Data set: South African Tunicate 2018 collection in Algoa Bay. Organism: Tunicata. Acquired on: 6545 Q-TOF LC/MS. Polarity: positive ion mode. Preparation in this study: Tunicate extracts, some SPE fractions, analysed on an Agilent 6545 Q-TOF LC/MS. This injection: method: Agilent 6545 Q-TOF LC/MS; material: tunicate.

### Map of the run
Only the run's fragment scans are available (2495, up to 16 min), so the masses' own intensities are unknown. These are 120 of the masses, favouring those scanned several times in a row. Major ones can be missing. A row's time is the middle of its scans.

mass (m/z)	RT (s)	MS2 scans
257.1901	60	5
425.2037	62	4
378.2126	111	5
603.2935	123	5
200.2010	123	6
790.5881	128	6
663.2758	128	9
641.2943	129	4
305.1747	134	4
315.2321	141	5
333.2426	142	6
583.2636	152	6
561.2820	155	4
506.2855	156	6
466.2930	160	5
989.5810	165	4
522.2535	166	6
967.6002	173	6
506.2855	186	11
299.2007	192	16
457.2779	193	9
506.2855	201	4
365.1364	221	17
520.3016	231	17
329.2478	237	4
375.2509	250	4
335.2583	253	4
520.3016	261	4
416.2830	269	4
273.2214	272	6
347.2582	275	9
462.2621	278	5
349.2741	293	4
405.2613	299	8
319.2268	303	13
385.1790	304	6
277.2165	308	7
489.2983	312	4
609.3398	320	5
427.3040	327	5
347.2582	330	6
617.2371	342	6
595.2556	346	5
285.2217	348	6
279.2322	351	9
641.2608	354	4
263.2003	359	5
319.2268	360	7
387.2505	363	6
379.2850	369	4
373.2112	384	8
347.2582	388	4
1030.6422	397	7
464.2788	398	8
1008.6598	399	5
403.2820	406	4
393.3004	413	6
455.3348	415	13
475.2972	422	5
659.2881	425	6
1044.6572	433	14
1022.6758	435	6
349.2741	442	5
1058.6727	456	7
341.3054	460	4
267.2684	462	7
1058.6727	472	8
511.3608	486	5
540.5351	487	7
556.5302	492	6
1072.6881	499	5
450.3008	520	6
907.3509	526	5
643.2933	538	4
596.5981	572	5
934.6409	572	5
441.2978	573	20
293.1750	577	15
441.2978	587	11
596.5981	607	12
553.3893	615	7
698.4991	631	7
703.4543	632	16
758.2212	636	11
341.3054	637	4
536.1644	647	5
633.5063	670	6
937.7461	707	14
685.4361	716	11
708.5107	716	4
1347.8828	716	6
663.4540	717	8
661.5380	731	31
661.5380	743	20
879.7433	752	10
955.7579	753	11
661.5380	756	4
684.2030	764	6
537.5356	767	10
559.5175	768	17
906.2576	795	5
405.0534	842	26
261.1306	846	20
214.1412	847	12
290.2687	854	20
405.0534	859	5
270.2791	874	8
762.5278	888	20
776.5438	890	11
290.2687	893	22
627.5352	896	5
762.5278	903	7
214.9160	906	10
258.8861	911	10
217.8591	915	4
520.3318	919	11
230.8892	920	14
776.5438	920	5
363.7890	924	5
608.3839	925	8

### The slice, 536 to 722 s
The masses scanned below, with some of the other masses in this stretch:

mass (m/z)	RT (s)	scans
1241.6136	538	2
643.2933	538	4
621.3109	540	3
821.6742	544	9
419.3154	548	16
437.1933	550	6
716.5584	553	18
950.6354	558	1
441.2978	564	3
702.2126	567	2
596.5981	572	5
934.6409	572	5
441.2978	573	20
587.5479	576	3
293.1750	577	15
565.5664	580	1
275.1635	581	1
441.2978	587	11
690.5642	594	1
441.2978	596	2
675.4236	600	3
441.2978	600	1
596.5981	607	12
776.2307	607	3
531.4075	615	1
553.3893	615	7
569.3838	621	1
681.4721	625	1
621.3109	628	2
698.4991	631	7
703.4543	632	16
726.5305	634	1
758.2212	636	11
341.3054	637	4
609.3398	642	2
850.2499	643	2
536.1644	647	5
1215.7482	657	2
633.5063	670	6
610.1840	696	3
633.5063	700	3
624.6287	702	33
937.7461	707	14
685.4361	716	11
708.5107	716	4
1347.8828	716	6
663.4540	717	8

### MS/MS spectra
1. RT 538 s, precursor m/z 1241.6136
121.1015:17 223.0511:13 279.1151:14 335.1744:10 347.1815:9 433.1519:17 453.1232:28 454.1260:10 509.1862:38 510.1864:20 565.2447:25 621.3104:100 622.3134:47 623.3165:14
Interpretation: Possibly a dimer of the ion at 621.3104. Small ions: 121.1015 C9H13+. Formula: undetermined. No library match.

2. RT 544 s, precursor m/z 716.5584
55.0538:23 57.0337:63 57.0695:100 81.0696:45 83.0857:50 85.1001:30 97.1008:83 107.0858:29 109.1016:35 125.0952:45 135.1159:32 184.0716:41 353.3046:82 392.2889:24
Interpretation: Tentative composition C40H79NO7P+. Likely class: Glycerophospholipids.
Peak formulas, by exact mass: m/z 55.0538 C4H7+; m/z 57.0337 C3H5O+; m/z 57.0695 C4H9+; m/z 81.0696 C6H9+; m/z 83.0857 C6H11+; m/z 97.1008 C7H13+; m/z 107.0858 C8H11+; m/z 109.1016 C8H13+; m/z 125.0952 C8H13O+; m/z 135.1159 C10H15+; m/z 353.3046 C22H41O3+

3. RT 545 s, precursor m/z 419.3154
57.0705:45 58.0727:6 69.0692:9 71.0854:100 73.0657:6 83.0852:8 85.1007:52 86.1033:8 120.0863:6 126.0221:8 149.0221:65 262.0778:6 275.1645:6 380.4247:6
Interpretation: Ion C26H43O4+, likely [M+H]+ of C26H42O4; structure open. Likely class: Benzene and substituted derivatives. This scan alone may not settle the call.
Peak formulas, by exact mass: m/z 57.0705 C4H9+; m/z 69.0692 C5H9+; m/z 71.0854 C5H11+; m/z 73.0657 C4H9O+; m/z 83.0852 C6H11+; m/z 85.1007 C6H13+; m/z 275.1645 C17H23O3+
Candidates for C26H42O4 [M+H]+, with the chance of each: Diisononyl phthalate, CC(C)CCCCCCOC(=O)c1ccccc1C(=O)OCCCCCCC(C)C (27%); Octyl decyl phthalate, CCCCCCCCCCOC(=O)c1ccccc1C(=O)OCCCCCCCC (4%); none of these (69%)

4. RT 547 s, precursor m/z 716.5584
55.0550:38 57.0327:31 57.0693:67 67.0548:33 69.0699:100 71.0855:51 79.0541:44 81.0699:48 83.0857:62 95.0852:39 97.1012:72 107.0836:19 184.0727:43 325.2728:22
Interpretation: Tentative composition C40H79NO7P+.
Peak formulas, by exact mass: m/z 55.0550 C4H7+; m/z 57.0327 C3H5O+; m/z 57.0693 C4H9+; m/z 67.0548 C5H7+; m/z 69.0699 C5H9+; m/z 71.0855 C5H11+; m/z 79.0541 C6H7+; m/z 81.0699 C6H9+; m/z 83.0857 C6H11+; m/z 95.0852 C7H11+; m/z 97.1012 C7H13+; m/z 184.0727 C5H15NO4P+; m/z 325.2728 C20H37O3+

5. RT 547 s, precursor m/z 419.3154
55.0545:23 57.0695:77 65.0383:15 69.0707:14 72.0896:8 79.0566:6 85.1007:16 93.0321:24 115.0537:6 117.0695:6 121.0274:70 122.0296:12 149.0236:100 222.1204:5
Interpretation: [M+H]+ of C26H42O4; a weak lead is Diisononyl phthalate, CC(C)CCCCCCOC(=O)c1ccccc1C(=O)OCCCCCCC(C)C or something close to it. Likely class: Benzene and substituted derivatives.
Peak formulas, by exact mass: m/z 55.0545 C4H7+; m/z 57.0695 C4H9+; m/z 65.0383 C5H5+; m/z 69.0707 C5H9+; m/z 85.1007 C6H13+; m/z 115.0537 C9H7+; m/z 117.0695 C9H9+; m/z 121.0274 C7H5O2+; m/z 149.0236 C8H5O3+

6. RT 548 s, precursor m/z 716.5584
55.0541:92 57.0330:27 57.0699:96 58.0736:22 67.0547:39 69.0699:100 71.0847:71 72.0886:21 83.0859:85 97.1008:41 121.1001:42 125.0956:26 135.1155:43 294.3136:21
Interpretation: Tentative composition C40H79NO7P+.
Peak formulas, by exact mass: m/z 55.0541 C4H7+; m/z 57.0330 C3H5O+; m/z 57.0699 C4H9+; m/z 67.0547 C5H7+; m/z 69.0699 C5H9+; m/z 71.0847 C5H11+; m/z 83.0859 C6H11+; m/z 97.1008 C7H13+; m/z 121.1001 C9H13+; m/z 125.0956 C8H13O+

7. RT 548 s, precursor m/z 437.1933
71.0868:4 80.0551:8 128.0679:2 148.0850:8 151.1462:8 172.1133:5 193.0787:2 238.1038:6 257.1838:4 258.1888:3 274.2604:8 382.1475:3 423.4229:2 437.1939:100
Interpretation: Tentative composition C24H30NaO6+. This scan alone may not settle the call.

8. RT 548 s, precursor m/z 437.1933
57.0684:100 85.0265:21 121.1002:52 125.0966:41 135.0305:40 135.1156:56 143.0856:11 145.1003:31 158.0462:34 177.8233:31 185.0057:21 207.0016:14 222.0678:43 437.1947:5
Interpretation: Tentative composition C24H30NaO6+. This scan alone may not settle the call.

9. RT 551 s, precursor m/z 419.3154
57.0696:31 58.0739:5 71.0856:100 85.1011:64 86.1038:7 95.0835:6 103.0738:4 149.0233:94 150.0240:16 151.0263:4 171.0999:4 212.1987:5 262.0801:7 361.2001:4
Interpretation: Small ions: 85.1011 C6H13+, 71.0856 C5H11+, 57.0696 C4H9+. Formula: undetermined. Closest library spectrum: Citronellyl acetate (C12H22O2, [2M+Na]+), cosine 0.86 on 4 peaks; too weak to name it.

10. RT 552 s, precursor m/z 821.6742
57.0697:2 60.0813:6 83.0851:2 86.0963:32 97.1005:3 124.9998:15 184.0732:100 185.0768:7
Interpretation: Tentative composition C45H94N2O8P+.
Peak formulas, by exact mass: m/z 60.0813 C3H10N+; m/z 86.0963 C5H12N+; m/z 124.9998 C2H6O4P+; m/z 184.0732 C5H15NO4P+

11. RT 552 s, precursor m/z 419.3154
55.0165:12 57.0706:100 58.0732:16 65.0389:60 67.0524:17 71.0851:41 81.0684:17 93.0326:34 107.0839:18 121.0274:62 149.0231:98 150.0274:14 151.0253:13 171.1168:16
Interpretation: [M+H]+ of C26H42O4; a weak lead is Diisononyl phthalate, CC(C)CCCCCCOC(=O)c1ccccc1C(=O)OCCCCCCC(C)C or something close to it. Likely class: Benzene and substituted derivatives.
Peak formulas, by exact mass: m/z 57.0706 C4H9+; m/z 65.0389 C5H5+; m/z 71.0851 C5H11+; m/z 93.0326 C6H5O+; m/z 121.0274 C7H5O2+; m/z 149.0231 C8H5O3+; m/z 171.1168 C13H15+

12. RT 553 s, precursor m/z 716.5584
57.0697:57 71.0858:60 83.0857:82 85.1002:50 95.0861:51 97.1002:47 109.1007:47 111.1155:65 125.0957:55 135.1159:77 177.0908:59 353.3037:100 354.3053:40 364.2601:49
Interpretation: Tentative composition C40H79NO7P+. Likely class: Glycerophospholipids.
Peak formulas, by exact mass: m/z 57.0697 C4H9+; m/z 71.0858 C5H11+; m/z 83.0857 C6H11+; m/z 85.1002 C6H13+; m/z 95.0861 C7H11+; m/z 97.1002 C7H13+; m/z 109.1007 C8H13+; m/z 125.0957 C8H13O+; m/z 135.1159 C10H15+; m/z 177.0908 C11H13O2+; m/z 353.3037 C22H41O3+; m/z 364.2601 C18H39NO4P+

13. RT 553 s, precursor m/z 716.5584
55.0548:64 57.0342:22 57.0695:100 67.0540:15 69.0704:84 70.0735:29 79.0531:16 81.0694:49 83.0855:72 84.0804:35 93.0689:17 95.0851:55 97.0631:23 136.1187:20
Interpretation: Tentative composition C40H79NO7P+.
Peak formulas, by exact mass: m/z 55.0548 C4H7+; m/z 57.0342 C3H5O+; m/z 57.0695 C4H9+; m/z 67.0540 C5H7+; m/z 69.0704 C5H9+; m/z 81.0694 C6H9+; m/z 83.0855 C6H11+; m/z 93.0689 C7H9+; m/z 95.0851 C7H11+

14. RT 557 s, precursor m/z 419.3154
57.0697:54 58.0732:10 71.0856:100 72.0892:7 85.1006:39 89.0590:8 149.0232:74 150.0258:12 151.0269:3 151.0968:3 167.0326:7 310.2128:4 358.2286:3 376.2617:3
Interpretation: Formula candidates: C26H43O4+, score 0.77. Under C26H43O4+: assigned ions: 149.0232 C8H5O3+, 85.1006 C6H13+, 71.0856 C5H11+, 57.0697 C4H9+. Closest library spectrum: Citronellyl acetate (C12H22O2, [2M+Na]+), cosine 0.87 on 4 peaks; too weak to name it.

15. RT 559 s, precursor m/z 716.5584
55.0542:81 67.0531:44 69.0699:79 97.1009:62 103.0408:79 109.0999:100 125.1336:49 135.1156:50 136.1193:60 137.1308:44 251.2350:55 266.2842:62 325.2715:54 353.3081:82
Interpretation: Tentative composition C40H79NO7P+.

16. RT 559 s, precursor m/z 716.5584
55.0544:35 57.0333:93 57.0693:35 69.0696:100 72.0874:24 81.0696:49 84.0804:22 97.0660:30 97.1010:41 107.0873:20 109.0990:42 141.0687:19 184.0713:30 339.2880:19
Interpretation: Tentative composition C40H79NO7P+. Likely class: Glycerophospholipids.
Peak formulas, by exact mass: m/z 55.0544 C4H7+; m/z 57.0333 C3H5O+; m/z 57.0693 C4H9+; m/z 69.0696 C5H9+; m/z 81.0696 C6H9+; m/z 97.1010 C7H13+; m/z 339.2880 C21H39O3+

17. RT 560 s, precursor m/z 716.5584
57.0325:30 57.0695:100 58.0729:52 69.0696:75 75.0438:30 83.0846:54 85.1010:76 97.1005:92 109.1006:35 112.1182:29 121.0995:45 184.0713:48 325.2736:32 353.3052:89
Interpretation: Tentative composition C40H79NO7P+. Likely class: Glycerophospholipids.
Peak formulas, by exact mass: m/z 57.0325 C3H5O+; m/z 57.0695 C4H9+; m/z 69.0696 C5H9+; m/z 75.0438 C3H7O2+; m/z 83.0846 C6H11+; m/z 85.1010 C6H13+; m/z 97.1005 C7H13+; m/z 109.1006 C8H13+; m/z 325.2736 C20H37O3+; m/z 353.3052 C22H41O3+

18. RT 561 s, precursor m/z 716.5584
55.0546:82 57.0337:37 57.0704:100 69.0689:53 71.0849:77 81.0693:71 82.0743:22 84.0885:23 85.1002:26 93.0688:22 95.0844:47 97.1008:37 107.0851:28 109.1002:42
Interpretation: Tentative composition C40H79NO7P+. Likely class: Glycerophospholipids.
Peak formulas, by exact mass: m/z 55.0546 C4H7+; m/z 57.0337 C3H5O+; m/z 57.0704 C4H9+; m/z 69.0689 C5H9+; m/z 71.0849 C5H11+; m/z 81.0693 C6H9+; m/z 85.1002 C6H13+; m/z 97.1008 C7H13+; m/z 107.0851 C8H11+; m/z 109.1002 C8H13+
Candidates for C40H75O7P [M+NH4]+, with the chance of each: CCCCCCCCC=CCCCCCCCC(=O)OCC(COP(C)(=O)O)OC(=O)CCCCCCCC=CCCCCCCCC (18%); none of these (82%)

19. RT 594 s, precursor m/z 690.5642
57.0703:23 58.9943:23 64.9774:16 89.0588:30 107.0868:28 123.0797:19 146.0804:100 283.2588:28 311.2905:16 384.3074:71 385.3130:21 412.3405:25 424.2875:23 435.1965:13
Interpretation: Small ions: 146.0804 C6H12NO3+, 89.0588 C4H9O2+, 57.0703 C4H9+. Formula: undetermined. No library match.

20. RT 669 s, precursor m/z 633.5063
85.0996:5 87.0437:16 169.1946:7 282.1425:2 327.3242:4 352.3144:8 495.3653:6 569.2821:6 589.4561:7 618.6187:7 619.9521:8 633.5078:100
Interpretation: Tentative composition C34H69N2O8+. This scan alone may not settle the call.
Peak formulas, by exact mass: m/z 87.0437 C4H7O2+; m/z 169.1946 C12H25+; m/z 327.3242 C21H43O2+; m/z 495.3653 C24H51N2O8+; m/z 633.5078 C34H69N2O8+ precursor
Candidates for C34H68N2O8 [M+H]+, with the chance of each: rhizochalin, CC(N)C(O)CCCCCCCC(=O)CCCCCCCCCCCCCCC(OC1OC(CO)C(O)C(O)C1O)C(C)N (30%); none of these (70%)

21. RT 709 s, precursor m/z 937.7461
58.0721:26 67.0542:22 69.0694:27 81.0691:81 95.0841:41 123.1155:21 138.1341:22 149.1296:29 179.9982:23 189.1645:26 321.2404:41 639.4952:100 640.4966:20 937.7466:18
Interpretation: Tentative composition C54H101N2O10+.
Peak formulas, by exact mass: m/z 67.0542 C5H7+; m/z 69.0694 C5H9+; m/z 81.0691 C6H9+; m/z 189.1645 C14H21+; m/z 321.2404 C20H33O3+; m/z 639.4952 C36H67N2O7+; m/z 937.7466 C54H101N2O10+ precursor
Candidates for C54H97NO10 [M+NH4]+, with the chance of each: CCCCC=CCCCCCCCC(=O)OCCCCCC=CCCCCCCCC(=O)NC(COC1OC(CO)C(O)C(O)C1O)C(O)C=CCCC=CCCCCCCCCCC (12%); CCCCC=CCCCCCCCC(=O)OCCCCCCCCCC=CCCCCCCCC(=O)NC(COC1OC(CO)C(O)C(O)C1O)C(O)C=CCCC=CCCCCCC (7%); CCCCCC=CCCC=CC(O)C(COC1OC(CO)C(O)C(O)C1O)NC(=O)CCCCCCCC=CCCCCOC(=O)CCCCCCCCCC=CCCCCCCCC (7%); CCCCCC=CCC=CCCCCCCCCCC(=O)OCCCCC=CCCCCCCCC(=O)NC(COC1OC(CO)C(O)C(O)C1O)C(O)C=CCCCCCCCCC (6%); CCCCC=CCCCCCCCC(=O)OCCCCC=CCCCCCCCC(=O)NC(COC1OC(CO)C(O)C(O)C1O)C(O)C=CCCC=CCCCCCCCCCCC (5%); none of these (63%)

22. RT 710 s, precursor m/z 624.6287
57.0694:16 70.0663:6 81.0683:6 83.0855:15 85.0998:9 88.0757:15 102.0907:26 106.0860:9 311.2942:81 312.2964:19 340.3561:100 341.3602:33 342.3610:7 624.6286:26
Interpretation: [M+H]+ of C40H81NO3; a weak lead is 2-[2-hydroxyethyl(octadecyl)amino]ethyl octadecanoate, CCCCCCCCCCCCCCCCCCN(CCO)CCOC(=O)CCCCCCCCCCCCCCCCC or something close to it.
Peak formulas, by exact mass: m/z 57.0694 C4H9+; m/z 83.0855 C6H11+; m/z 88.0757 C4H10NO+; m/z 102.0907 C5H12NO+; m/z 106.0860 C4H12NO2+; m/z 311.2942 C20H39O2+; m/z 340.3561 C22H46NO+; m/z 624.6286 C40H82NO3+ precursor

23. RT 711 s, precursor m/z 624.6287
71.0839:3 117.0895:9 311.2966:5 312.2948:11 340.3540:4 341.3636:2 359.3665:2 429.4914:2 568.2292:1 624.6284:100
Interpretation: Ion formula C40H82NO3+; adduct and structure open. This scan alone may not settle the call.

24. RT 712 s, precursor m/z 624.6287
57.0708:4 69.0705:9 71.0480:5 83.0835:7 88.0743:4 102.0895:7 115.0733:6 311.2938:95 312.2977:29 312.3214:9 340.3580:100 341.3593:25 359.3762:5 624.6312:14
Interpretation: Tentative composition C40H82NO3+. This scan alone may not settle the call.
Peak formulas, by exact mass: m/z 69.0705 C5H9+; m/z 311.2938 C20H39O2+; m/z 340.3580 C22H46NO+; m/z 624.6312 C40H82NO3+ precursor
Candidates for C40H81NO3 [M+H]+, with the chance of each: 2-[2-hydroxyethyl(octadecyl)amino]ethyl octadecanoate, CCCCCCCCCCCCCCCCCCN(CCO)CCOC(=O)CCCCCCCCCCCCCCCCC (12%); none of these (88%)

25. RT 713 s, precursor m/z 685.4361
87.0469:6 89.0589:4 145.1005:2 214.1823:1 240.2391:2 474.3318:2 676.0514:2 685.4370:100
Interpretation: Ion formula C42H63NaO4P+; adduct and structure open. Another ion of the same compound would help confirm this.

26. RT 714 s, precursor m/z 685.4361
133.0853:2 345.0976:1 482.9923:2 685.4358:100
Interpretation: Ion formula C42H63NaO4P+; adduct and structure open. Another ion of the same compound would help confirm this.

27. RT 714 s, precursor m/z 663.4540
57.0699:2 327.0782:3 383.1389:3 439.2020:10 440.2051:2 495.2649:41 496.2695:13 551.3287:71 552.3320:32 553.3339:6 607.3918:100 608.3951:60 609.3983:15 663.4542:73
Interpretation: Putatively Tris(2,4-di-tert-butylphenyl)phosphate (C42H63O4P, [M+H]+): c1cc(C(C)(C)C)cc(C(C)(C)C)c1OP(=O)(Oc1ccc(C(C)(C)C)cc1C(C)(C)C)Oc1ccc(C(C)(C)C)cc1C(C)(C)C. Class: Organic acids and derivatives / Organic phosphoric acids and derivatives.
Peak formulas, by exact mass: m/z 327.0782 C18H16O4P+; m/z 383.1389 C22H24O4P+; m/z 439.2020 C26H32O4P+; m/z 495.2649 C30H40O4P+; m/z 551.3287 C34H48O4P+; m/z 607.3918 C38H56O4P+; m/z 608.3951 C38H57O4P+•; m/z 663.4542 C42H64O4P+ precursor

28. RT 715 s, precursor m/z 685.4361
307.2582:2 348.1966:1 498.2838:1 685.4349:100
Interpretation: Appears at about the same time as scan 27, and together they fit one molecule, C42H63O4P, as [M+H]+ there and [M+Na]+ here. That would make the ion C42H63NaO4P+.
Peak formulas, by exact mass: m/z 498.2838 C28H44NaO4P+•; m/z 685.4349 C42H63NaO4P+ precursor

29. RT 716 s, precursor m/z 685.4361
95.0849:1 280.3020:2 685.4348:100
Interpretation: Comes out with scan 27, and the two masses fit one molecule, C42H63O4P, as [M+H]+ there and [M+Na]+ here. The ion is then C42H63NaO4P+.

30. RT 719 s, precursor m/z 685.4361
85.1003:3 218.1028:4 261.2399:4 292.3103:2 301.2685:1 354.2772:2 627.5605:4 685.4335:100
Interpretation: Comes out with scan 27, and together they fit one molecule, C42H63O4P, as [M+H]+ there and [M+Na]+ here. The ion is then C42H63NaO4P+.

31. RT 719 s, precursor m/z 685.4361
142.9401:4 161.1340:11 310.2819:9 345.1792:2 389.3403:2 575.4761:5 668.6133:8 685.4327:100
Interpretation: Elutes with scan 27, and together they fit one molecule, C42H63O4P, as [M+H]+ there and [M+Na]+ here. That would make the ion C42H63NaO4P+.

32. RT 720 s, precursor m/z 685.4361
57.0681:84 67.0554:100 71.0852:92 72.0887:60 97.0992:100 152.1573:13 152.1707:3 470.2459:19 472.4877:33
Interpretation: Elutes with scan 27, and together they fit one molecule, C42H63O4P, as [M+H]+ there and [M+Na]+ here. So this ion is probably C42H63NaO4P+.

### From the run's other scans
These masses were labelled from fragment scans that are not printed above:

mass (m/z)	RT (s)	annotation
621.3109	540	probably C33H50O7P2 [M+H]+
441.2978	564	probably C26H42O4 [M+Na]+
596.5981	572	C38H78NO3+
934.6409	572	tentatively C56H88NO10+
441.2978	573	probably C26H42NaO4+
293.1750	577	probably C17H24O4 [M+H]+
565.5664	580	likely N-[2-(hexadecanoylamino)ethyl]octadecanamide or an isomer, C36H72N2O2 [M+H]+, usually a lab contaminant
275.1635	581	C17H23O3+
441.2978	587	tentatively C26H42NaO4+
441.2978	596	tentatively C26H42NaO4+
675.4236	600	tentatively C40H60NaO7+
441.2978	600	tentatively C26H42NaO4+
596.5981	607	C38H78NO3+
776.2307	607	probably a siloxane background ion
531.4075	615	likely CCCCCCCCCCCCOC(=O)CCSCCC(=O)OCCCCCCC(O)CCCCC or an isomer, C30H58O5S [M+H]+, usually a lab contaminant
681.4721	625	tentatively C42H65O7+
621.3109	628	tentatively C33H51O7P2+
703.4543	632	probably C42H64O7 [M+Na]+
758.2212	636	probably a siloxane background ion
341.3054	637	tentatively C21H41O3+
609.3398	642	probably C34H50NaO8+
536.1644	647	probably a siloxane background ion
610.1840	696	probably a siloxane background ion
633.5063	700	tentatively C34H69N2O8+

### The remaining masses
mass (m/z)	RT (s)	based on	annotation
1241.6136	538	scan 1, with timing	probably [2M+H]+ of the molecule that gives 621.3109 (C33H50O7P2)
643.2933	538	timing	probably [M+Na]+ of the molecule that gives 621.3109 (C33H50O7P2)
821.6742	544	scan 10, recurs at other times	tentatively C45H94N2O8P+ (perhaps background, or a peak's tail)
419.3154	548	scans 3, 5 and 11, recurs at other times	tentatively Diisononyl phthalate or an isomer, C26H42O4 [M+H]+, usually a lab contaminant (perhaps background, or a peak's tail)
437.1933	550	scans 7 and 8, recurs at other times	tentatively C24H30NaO6+ (perhaps background, or a peak's tail)
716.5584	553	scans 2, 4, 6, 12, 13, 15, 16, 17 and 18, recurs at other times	tentatively C40H79NO7P+ (perhaps background, or a peak's tail)
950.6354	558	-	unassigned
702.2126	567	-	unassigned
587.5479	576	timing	probably [M+Na]+ of the molecule that gives 565.5664 (likely N-[2-(hexadecanoylamino)ethyl]octadecanamide or an isomer), usually a lab contaminant
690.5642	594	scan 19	unassigned
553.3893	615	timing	probably [M+Na]+ of the molecule that gives 531.4075 (likely CCCCCCCCCCCCOC(=O)CCSCCC(=O)OCCCCCCC(O)CCCCC or an isomer), usually a lab contaminant
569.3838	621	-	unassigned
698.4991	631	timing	probably [M+NH4]+ of the molecule that gives 703.4543 (C42H64O7)
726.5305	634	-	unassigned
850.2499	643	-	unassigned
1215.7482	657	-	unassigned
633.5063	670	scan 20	tentatively C34H69N2O8+
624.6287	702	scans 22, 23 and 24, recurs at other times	tentatively 2-[2-hydroxyethyl(octadecyl)amino]ethyl octadecanoate or an isomer, C40H81NO3 [M+H]+, usually a lab contaminant (perhaps background, or a peak's tail)
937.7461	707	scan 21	tentatively C54H101N2O10+
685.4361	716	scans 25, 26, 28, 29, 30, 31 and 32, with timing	probably [M+Na]+ of the molecule that gives 663.4540 (putatively Tris(2,4-di-tert-butylphenyl)phosphate), usually a lab contaminant
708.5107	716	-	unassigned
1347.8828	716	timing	probably [2M+Na]+ of the molecule that gives 663.4540 (putatively Tris(2,4-di-tert-butylphenyl)phosphate), usually a lab contaminant
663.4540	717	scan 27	putatively Tris(2,4-di-tert-butylphenyl)phosphate, C42H63O4P [M+H]+, usually a lab contaminant

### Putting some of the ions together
- At 540 s, 3 masses probably come from one molecule, C33H50O7P2: 621.3109 [M+H]+, 643.2933 [M+Na]+ and 1241.6136 [2M+H]+.
- At 580 s, 2 masses probably come from one molecule, likely N-[2-(hexadecanoylamino)ethyl]octadecanamide or an isomer (C36H72N2O2), usually a lab contaminant: 565.5664 [M+H]+ and 587.5479 [M+Na]+.
- At 615 s, 2 masses probably come from one molecule, likely CCCCCCCCCCCCOC(=O)CCSCCC(=O)OCCCCCCC(O)CCCCC or an isomer (C30H58O5S), usually a lab contaminant: 531.4075 [M+H]+ and 553.3893 [M+Na]+.
- At 632 s, 2 masses probably come from one molecule, C42H64O7: 703.4543 [M+Na]+ and 698.4991 [M+NH4]+.
- At 717 s, 3 masses probably come from one molecule, putatively Tris(2,4-di-tert-butylphenyl)phosphate (C42H63O4P), usually a lab contaminant: 663.4540 [M+H]+, 685.4361 [M+Na]+ and 1347.8828 [2M+Na]+.